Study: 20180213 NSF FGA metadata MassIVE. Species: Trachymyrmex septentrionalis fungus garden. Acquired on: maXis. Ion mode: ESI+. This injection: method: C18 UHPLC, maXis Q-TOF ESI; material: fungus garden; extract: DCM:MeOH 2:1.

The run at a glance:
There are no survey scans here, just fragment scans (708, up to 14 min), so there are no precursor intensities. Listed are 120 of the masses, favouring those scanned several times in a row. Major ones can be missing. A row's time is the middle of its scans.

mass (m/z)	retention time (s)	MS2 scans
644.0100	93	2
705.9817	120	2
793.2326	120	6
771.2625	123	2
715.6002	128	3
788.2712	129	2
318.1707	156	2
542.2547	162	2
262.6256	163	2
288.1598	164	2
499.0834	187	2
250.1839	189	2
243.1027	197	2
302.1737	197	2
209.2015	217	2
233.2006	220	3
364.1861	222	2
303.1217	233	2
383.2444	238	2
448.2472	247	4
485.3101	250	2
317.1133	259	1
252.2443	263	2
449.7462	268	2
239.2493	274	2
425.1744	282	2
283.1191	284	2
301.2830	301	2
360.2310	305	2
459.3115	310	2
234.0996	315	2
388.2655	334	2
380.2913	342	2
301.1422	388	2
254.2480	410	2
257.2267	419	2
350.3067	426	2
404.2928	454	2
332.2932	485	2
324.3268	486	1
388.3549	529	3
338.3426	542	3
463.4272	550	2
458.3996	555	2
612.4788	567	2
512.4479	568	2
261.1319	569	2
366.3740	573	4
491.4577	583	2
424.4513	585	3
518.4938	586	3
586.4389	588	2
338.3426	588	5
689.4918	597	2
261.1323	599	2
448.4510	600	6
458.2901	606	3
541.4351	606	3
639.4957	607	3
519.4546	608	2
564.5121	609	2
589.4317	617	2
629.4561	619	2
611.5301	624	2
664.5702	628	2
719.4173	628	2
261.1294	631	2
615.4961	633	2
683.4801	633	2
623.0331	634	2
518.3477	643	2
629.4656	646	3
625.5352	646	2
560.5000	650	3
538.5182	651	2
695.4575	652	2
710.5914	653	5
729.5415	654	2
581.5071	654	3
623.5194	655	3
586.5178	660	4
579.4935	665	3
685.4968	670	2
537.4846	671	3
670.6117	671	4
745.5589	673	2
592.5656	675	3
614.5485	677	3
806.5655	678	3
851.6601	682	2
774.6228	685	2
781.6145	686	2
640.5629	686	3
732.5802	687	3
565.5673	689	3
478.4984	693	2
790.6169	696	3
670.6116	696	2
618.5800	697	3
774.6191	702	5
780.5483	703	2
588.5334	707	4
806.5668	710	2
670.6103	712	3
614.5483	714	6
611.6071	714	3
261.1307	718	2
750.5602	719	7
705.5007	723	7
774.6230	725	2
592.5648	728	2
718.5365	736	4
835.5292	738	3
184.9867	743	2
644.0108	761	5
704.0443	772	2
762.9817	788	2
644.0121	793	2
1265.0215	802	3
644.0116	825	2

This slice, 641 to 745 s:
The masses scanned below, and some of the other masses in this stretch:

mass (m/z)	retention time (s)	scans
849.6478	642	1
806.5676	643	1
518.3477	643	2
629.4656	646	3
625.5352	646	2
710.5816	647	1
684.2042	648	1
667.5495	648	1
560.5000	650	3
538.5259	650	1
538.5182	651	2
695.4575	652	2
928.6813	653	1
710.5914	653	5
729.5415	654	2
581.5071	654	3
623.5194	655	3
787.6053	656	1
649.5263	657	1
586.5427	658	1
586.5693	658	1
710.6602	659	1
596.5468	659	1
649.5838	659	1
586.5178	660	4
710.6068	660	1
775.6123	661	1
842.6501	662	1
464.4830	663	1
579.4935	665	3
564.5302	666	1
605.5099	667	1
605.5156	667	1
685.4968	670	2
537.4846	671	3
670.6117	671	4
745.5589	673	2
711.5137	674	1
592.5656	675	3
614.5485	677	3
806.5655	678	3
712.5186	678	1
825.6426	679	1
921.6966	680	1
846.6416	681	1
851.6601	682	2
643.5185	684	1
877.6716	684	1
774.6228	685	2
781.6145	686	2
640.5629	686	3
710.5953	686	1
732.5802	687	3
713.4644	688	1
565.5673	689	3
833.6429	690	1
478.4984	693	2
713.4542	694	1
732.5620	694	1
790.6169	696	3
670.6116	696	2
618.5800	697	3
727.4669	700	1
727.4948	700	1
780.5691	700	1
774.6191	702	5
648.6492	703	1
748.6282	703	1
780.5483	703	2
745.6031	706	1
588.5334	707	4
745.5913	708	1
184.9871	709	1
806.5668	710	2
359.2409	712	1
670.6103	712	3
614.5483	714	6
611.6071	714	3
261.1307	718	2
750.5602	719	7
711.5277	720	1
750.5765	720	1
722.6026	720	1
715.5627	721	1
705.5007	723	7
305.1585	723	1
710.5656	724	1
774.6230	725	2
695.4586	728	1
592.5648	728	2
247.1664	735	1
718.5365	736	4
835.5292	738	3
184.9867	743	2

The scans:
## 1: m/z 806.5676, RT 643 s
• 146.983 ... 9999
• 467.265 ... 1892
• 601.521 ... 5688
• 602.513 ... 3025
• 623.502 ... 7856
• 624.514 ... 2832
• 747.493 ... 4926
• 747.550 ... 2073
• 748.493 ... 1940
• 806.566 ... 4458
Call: Likely the lipid PC 38:6 (C46H80NO8P, [M+H]+).
Annotated peaks: 146.983 C4H4O4P+; 602.513 C38H68NO4+; 747.493 C43H72O8P+ (loss of C3H9N); 748.493 C42H71NO8P+ (loss of C4H10); 806.566 C46H81NO8P+ precursor

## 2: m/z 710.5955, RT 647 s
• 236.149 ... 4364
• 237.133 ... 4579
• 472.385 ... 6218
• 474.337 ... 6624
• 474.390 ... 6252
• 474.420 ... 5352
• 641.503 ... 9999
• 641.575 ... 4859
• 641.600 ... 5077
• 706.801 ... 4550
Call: Best ion formula, uncertain: C42H80NO7+. A better scan would help confirm this.

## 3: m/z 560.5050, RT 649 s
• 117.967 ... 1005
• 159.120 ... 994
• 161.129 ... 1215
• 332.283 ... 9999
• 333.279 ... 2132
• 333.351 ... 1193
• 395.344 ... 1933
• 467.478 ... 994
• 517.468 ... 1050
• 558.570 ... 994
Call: Best ion formula, uncertain: C34H67NNaO3+. Another ion of the same compound would help confirm this.

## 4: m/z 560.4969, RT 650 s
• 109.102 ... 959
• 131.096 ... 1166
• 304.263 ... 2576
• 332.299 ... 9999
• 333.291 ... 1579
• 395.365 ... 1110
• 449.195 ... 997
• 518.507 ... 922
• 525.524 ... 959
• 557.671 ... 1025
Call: Best ion formula, uncertain: C34H67NNaO3+. Another ion of the same compound would help confirm this.

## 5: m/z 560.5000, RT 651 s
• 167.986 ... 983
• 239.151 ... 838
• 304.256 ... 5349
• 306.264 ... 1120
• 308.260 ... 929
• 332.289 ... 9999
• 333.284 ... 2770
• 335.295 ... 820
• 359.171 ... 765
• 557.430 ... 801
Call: C34H67NNaO3+; most likely C34H67NO3 as [M+Na]+. No structure assigned. Another ion of the same compound would help confirm this.
Annotated peaks: 308.260 C19H34NO2+; 332.289 C20H39NNaO+; 335.295 C22H39O2+

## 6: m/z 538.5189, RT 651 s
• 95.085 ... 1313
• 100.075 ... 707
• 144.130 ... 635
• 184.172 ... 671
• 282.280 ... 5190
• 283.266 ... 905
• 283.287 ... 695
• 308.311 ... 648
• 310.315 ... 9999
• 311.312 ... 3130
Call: Appears at about the same time as scan 5, and together they fit one molecule, C34H67NO3, as [M+Na]+ there and [M+H]+ here. The ion is then C34H68NO3+.

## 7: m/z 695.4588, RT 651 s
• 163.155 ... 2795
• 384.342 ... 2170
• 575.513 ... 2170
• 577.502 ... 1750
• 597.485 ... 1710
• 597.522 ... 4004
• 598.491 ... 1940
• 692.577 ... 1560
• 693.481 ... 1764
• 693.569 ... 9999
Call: Mass differences fit H3PO4 to 597.485. Low-mass fragments fit 163.155 C6H19N4O+.

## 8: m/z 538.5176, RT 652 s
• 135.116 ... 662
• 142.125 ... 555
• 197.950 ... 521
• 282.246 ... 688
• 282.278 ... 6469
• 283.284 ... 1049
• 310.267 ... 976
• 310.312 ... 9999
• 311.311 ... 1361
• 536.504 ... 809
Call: Elutes with scan 5, and together they fit one molecule, C34H67NO3, as [M+Na]+ there and [M+H]+ here. So this ion is probably C34H68NO3+.

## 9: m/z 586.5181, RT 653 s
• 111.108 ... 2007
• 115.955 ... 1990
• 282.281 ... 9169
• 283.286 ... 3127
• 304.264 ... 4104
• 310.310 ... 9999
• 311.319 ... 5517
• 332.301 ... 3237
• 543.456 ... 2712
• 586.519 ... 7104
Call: A weak lead: Cer 38:4;O3, C38H69NO4, [M+H-H2O]+.

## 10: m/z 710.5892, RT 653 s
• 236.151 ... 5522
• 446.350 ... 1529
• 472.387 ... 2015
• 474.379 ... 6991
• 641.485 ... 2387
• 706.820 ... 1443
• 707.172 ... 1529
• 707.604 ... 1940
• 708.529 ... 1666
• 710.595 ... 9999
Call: Best ion formula, uncertain: C42H80NO7+.

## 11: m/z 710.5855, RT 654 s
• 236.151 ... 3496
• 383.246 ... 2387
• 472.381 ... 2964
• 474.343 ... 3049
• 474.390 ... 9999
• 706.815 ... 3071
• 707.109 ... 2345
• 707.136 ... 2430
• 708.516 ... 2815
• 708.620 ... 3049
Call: Best ion formula, uncertain: C42H80NO7+. A better scan would help confirm this.

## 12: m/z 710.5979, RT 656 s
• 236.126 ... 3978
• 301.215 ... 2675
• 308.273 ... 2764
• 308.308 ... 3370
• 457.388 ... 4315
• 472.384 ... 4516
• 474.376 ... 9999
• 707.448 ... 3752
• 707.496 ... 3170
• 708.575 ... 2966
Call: Best ion formula, uncertain: C42H80NO7+. A better scan would help confirm this.

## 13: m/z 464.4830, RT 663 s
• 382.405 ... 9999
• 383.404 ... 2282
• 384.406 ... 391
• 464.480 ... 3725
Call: C31H62NO+; most likely C31H61NO as [M+H]+. No structure assigned.
Chance of each structure for C31H61NO [M+H]+: CCCCCCCCCCCCCCCCCCCCCCCCC(=O)NC1CCCCC1 (in silico) 0.10; other 0.90
Annotated peaks: 382.405 C25H52NO+ (loss of C6H10); 464.480 C31H62NO+ precursor

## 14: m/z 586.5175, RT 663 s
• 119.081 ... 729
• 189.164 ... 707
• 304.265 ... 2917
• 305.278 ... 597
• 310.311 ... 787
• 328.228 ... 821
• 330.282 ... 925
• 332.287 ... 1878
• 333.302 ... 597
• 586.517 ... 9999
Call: Best ion formula, uncertain: C36H69NNaO3+. Another ion of the same compound would help confirm this.

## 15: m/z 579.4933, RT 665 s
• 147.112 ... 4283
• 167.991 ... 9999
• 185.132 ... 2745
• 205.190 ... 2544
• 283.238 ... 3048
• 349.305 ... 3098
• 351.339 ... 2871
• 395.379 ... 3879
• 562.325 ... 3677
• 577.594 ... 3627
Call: Low-mass fragments fit 147.112 C6H15N2O2+.

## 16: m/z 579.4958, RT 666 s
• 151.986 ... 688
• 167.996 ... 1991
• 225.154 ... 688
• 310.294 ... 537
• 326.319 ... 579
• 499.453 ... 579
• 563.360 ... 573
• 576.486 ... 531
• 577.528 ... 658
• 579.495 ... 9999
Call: No confident match or formula.

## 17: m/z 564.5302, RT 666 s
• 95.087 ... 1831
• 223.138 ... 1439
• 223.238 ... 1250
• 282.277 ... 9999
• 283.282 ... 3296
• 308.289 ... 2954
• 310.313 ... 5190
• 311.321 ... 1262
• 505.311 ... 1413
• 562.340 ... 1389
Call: Best ion formula, uncertain: C36H70NO3+. A better scan would help confirm this.

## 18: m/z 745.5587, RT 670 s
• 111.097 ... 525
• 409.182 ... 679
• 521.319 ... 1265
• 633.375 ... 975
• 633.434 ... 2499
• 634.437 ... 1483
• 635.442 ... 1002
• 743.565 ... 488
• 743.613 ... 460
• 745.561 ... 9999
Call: Best ion formula, uncertain: C45H77O8+. A better scan would help confirm this.

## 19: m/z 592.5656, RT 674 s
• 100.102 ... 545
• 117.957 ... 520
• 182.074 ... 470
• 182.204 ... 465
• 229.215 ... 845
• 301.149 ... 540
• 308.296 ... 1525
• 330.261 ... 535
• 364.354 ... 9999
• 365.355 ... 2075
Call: Best ion formula, uncertain: C38H74NO3+.
Annotated peaks: 229.215 C14H29O2+; 308.296 C20H38NO+; 364.354 C24H46NO+

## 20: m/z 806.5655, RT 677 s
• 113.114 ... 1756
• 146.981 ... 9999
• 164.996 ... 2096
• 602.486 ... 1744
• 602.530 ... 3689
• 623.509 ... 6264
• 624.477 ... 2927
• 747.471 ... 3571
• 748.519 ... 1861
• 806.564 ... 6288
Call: Best ion formula, uncertain: C44H82NNaO8P+. Class: Glycerophospholipids.
Annotated peaks: 146.981 C2H5NaO4P+; 623.509 C36H73NaO4P+; 748.519 C41H76NNaO7P+ (loss of C3H6O); 806.564 C44H82NNaO8P+ precursor

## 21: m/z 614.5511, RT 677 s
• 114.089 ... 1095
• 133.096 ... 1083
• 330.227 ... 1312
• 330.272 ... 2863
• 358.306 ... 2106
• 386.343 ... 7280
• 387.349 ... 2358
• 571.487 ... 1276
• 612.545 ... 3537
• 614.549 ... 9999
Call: Best ion formula, uncertain: C40H72NO3+.

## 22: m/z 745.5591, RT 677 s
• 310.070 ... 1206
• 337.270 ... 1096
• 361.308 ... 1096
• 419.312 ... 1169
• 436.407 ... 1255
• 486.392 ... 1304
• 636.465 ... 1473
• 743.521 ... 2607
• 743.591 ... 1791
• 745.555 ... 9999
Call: Best ion formula, uncertain: C45H77O8+. A better scan would help confirm this.

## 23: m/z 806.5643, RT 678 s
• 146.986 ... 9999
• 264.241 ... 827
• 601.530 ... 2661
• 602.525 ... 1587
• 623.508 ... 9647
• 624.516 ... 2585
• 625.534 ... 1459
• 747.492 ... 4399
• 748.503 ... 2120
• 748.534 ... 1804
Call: A weak lead: PC 38:6, C46H80NO8P, [M+H]+.
Annotated peaks: 747.492 C43H72O8P+ (loss of C3H9N)

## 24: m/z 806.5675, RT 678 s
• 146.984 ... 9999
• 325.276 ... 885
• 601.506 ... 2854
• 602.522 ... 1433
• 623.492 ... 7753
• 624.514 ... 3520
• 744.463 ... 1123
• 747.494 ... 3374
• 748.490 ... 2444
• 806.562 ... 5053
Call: Likely the lipid PC 38:6 (C46H80NO8P, [M+H]+).
Annotated peaks: 146.984 C4H4O4P+; 602.522 C35H73NO4P+; 747.494 C43H72O8P+ (loss of C3H9N); 748.490 C42H71NO8P+ (loss of C4H10); 806.562 C46H81NO8P+ precursor

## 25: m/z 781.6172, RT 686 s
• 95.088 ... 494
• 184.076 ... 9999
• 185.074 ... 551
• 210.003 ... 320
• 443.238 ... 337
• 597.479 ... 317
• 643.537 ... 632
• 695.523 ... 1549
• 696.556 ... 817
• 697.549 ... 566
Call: C45H86N2O6P+; most likely C45H85N2O6P as [M+H]+. No structure assigned.
Annotated peaks: 184.076 C12H10NO+; 697.549 C41H78O6P+ (loss of C4H8N2)

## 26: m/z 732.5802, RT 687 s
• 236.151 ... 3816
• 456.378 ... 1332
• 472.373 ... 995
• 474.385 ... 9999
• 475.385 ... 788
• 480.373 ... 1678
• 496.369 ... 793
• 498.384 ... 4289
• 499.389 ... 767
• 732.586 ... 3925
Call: Level 3: DGTS 34:4 | C44H77NO7 | [M+H]+. Sum composition; the individual chains are not resolved.

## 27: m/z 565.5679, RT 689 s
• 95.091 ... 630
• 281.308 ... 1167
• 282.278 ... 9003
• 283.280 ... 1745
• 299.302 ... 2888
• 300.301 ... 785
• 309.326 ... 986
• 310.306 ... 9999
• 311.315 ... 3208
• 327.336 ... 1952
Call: Ion formula C36H73N2O2+; adduct and structure open. A better scan would help confirm this. Some main peaks are unassigned, so the spectrum may be mixed.

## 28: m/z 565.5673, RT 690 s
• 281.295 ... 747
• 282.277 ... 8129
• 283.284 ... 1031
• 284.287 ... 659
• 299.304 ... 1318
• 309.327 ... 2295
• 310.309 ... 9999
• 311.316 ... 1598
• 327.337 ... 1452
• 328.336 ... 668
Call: [M+H]+ of C36H72N2O2; probably N-[2-(hexadecanoylamino)ethyl]octadecanamide, CCCCCCCCCCCCCCCCCC(=O)NCCNC(=O)CCCCCCCCCCCCCCC or a near isomer.
Annotated peaks: 281.295 C18H37N2+; 282.277 C18H36NO+; 299.304 C18H39N2O+; 309.327 C20H41N2+; 310.309 C20H40NO+; 327.337 C20H43N2O+

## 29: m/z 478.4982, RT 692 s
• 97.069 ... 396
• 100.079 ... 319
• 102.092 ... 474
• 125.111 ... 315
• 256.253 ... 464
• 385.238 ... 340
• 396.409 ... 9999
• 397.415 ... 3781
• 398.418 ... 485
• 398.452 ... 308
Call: Best ion formula, uncertain: C32H64NO+. A better scan would help confirm this. Some main peaks are unassigned, so the spectrum may be mixed.

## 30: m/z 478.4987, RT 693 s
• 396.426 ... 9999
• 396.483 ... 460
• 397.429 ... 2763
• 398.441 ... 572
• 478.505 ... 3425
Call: Best ion formula, uncertain: C32H64NO+. A better scan would help confirm this. Some main peaks are unassigned, so the spectrum may be mixed.

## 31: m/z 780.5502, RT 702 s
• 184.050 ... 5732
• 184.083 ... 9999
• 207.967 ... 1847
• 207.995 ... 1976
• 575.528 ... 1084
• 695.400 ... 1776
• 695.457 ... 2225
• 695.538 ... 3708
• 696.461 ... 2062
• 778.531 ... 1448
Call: Best ion formula, uncertain: C44H79NO8P+.

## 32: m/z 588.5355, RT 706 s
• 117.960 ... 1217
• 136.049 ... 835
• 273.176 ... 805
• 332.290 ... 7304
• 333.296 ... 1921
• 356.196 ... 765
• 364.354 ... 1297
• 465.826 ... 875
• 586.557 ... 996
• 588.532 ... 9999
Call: C36H71NNaO3+; most likely C36H71NO3 as [M+Na]+. No structure assigned. Another ion of the same compound would help confirm this.
Annotated peaks: 332.290 C20H39NNaO+; 588.532 C36H71NNaO3+ precursor

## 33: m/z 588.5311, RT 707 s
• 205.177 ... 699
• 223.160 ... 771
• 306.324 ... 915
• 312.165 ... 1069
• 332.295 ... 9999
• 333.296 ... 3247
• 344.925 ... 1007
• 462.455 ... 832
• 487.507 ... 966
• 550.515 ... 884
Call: Ion formula C36H71NNaO3+; adduct and structure open. Another ion of the same compound would help confirm this.

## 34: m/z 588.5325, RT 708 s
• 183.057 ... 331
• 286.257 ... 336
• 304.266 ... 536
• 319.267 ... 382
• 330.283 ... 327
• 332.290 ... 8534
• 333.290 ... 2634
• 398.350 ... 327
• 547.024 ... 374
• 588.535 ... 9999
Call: C36H71NNaO3+; most likely C36H71NO3 as [M+Na]+. No structure assigned. Another ion of the same compound would help confirm this.
Annotated peaks: 332.290 C20H39NNaO+; 588.535 C36H71NNaO3+ precursor

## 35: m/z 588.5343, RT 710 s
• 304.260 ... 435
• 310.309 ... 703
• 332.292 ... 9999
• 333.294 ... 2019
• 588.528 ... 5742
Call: Best ion formula, uncertain: C36H71NNaO3+.
Annotated peaks: 304.260 C18H35NNaO+; 310.309 C20H40NO+; 332.292 C20H39NNaO+; 588.528 C36H71NNaO3+ precursor

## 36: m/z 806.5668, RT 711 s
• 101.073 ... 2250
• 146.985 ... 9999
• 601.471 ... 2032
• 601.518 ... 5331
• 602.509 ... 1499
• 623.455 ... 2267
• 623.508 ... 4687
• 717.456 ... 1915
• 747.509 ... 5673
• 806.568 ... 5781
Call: Best ion formula, uncertain: C46H81NO8P+.

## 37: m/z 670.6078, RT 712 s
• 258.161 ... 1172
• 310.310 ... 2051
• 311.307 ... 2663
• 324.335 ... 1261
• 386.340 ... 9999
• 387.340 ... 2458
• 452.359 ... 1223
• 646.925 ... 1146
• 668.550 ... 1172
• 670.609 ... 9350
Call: Best ion formula, uncertain: C42H81NNaO3+. Another ion of the same compound would help confirm this.
Annotated peaks: 310.310 C20H40NO+; 386.340 C24H45NNaO+; 670.609 C42H81NNaO3+ precursor

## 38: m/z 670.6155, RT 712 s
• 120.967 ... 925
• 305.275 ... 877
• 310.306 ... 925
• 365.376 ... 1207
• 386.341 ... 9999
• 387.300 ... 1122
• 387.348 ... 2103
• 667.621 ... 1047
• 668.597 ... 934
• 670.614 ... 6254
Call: Best ion formula, uncertain: C42H81NNaO3+. Another ion of the same compound would help confirm this.
Annotated peaks: 365.376 C25H49O+; 386.341 C24H45NNaO+; 670.614 C42H81NNaO3+ precursor

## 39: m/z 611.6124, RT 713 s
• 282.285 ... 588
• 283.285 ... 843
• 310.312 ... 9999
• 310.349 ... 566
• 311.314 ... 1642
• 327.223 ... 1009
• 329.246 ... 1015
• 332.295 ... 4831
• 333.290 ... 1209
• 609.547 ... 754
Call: Ranked ion formulas (unconfirmed): C38H79N2O3+ 0.16.

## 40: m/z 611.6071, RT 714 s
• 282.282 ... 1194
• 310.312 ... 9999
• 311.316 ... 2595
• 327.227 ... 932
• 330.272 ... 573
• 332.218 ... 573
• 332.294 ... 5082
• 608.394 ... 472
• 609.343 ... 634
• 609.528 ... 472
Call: Ranked ion formulas (unconfirmed): C38H79N2O3+ 0.24.

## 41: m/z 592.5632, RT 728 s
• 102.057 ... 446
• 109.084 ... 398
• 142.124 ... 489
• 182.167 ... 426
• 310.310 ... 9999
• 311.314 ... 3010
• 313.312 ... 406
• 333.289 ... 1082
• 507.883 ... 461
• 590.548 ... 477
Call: Best ion formula, uncertain: C38H74NO3+.
Chance of each structure for C38H73NO3 [M+H]+: 2-(octadecanoylamino)ethyl (Z)-octadec-9-enoate, CCCCCCCCC=CCCCCCCCC(=O)OCCNC(=O)CCCCCCCCCCCCCCCCC 0.13; other 0.87
Annotated peaks: 310.310 C20H40NO+; 313.312 C20H41O2+

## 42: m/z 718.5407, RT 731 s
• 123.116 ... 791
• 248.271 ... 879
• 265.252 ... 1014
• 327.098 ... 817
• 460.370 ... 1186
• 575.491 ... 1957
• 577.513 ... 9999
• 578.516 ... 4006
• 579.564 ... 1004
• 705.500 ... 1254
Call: PE 34:1, C39H76NO8P, [M+H]+; phosphatidylethanolamine by its class-specific fragments.
Annotated peaks: 123.116 C9H15+; 265.252 C18H33O+; 327.098 C15H20O6P+

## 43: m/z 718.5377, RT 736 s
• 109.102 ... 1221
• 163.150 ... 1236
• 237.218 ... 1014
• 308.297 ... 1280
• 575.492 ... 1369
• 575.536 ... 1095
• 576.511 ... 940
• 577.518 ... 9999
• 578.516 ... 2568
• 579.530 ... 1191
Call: Fragments are those of a phosphatidylethanolamine. Mass fits PE 34:1, C39H76NO8P, as [M+H]+.
Annotated peaks: 109.102 C8H13+; 575.536 C38H71O3+; 576.511 C33H71NO4P+; 577.518 C37H69O4+; 578.516 C36H68NO4+; 579.530 C37H71O4+

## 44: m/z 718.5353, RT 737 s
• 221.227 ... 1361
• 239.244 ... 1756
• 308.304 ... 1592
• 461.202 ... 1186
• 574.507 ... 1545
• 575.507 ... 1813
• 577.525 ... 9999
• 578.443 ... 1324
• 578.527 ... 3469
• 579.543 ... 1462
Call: Ion formula C39H77NO8P+; adduct and structure open.

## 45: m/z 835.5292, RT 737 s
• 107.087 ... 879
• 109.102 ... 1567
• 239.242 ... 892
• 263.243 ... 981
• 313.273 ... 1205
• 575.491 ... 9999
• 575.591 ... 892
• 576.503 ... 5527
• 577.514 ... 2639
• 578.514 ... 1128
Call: Likely the lipid PI 34:2 (C43H79O13P, [M+H]+). A better scan would help confirm this.
Annotated peaks: 109.102 C8H13+; 313.273 C19H37O3+

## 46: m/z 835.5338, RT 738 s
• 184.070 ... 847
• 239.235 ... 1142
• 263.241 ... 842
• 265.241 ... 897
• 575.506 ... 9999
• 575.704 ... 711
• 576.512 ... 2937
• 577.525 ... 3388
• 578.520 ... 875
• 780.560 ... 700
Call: C43H80O13P+; most likely C43H79O13P as [M+H]+. No structure assigned.
Annotated peaks: 239.235 C16H31O+; 575.506 C37H67O4+

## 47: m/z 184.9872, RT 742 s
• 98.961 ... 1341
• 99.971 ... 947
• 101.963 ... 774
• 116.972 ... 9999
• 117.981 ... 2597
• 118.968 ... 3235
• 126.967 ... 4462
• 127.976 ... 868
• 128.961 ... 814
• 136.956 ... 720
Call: Reads as inorganic or metal-containing ion.

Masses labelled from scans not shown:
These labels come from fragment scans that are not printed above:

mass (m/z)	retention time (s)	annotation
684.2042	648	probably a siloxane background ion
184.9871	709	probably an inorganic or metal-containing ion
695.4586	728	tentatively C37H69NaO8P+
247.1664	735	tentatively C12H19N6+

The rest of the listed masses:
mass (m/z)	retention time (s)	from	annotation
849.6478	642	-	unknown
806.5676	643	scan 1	likely PC 38:6, C46H80NO8P [M+H]+
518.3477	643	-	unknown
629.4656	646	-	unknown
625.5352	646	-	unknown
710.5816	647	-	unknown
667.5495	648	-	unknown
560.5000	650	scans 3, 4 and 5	probably C34H67NO3 [M+Na]+
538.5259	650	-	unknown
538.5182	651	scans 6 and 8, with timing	probably [M+H]+ of the molecule that gives 560.5000 (C34H67NO3)
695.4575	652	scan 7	unknown
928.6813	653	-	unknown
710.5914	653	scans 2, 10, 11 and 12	tentatively C42H80NO7+
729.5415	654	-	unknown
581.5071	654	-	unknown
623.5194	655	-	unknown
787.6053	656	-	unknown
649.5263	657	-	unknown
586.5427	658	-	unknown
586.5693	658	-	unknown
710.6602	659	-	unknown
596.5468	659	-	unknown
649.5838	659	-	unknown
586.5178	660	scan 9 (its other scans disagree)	tentatively Cer 38:4;O3, C38H69NO4 [M+H-H2O]+
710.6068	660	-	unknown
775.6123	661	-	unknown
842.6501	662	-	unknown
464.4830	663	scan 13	probably C31H61NO [M+H]+
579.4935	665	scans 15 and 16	unknown
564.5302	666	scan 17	tentatively C36H70NO3+
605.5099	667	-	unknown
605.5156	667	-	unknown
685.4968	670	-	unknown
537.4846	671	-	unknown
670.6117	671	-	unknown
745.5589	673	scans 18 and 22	tentatively C45H77O8+
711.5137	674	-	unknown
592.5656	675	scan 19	tentatively C38H74NO3+
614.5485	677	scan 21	tentatively C40H72NO3+
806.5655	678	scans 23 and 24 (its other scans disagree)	likely PC 38:6, C46H80NO8P [M+H]+
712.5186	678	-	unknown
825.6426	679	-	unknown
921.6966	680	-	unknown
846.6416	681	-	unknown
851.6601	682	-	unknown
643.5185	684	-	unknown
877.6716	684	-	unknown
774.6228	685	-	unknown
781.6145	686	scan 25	probably C45H85N2O6P [M+H]+
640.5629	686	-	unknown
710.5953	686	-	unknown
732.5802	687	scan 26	DGTS 34:4, C44H77NO7 [M+H]+
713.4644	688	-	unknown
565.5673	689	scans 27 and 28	likely N-[2-(hexadecanoylamino)ethyl]octadecanamide or an isomer, C36H72N2O2 [M+H]+, usually a lab contaminant
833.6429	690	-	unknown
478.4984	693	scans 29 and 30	tentatively C32H64NO+ (the spectrum may be mixed)
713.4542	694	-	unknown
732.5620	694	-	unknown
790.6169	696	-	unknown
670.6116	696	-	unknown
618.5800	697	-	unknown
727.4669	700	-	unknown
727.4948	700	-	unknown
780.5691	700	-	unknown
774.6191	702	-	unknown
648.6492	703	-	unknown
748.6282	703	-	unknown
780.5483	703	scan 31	tentatively C44H79NO8P+
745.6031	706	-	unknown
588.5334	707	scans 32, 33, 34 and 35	probably C36H71NO3 [M+Na]+
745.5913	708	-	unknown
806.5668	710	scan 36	tentatively C46H81NO8P+
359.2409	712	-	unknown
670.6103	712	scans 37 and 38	tentatively C42H81NNaO3+
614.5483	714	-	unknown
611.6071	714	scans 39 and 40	unknown
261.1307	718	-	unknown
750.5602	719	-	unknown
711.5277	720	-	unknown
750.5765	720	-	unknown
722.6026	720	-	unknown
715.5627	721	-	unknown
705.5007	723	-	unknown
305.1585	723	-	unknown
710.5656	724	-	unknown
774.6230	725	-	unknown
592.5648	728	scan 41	tentatively C38H74NO3+
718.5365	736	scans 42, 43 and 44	PE 34:1, C39H76NO8P [M+H]+
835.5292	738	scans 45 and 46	likely PI 34:2, C43H79O13P [M+H]+
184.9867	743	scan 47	probably an inorganic or metal-containing ion

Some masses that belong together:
- At 650 s, 2 masses probably come from one molecule, C34H67NO3: 560.5000 [M+Na]+ and 538.5182 [M+H]+.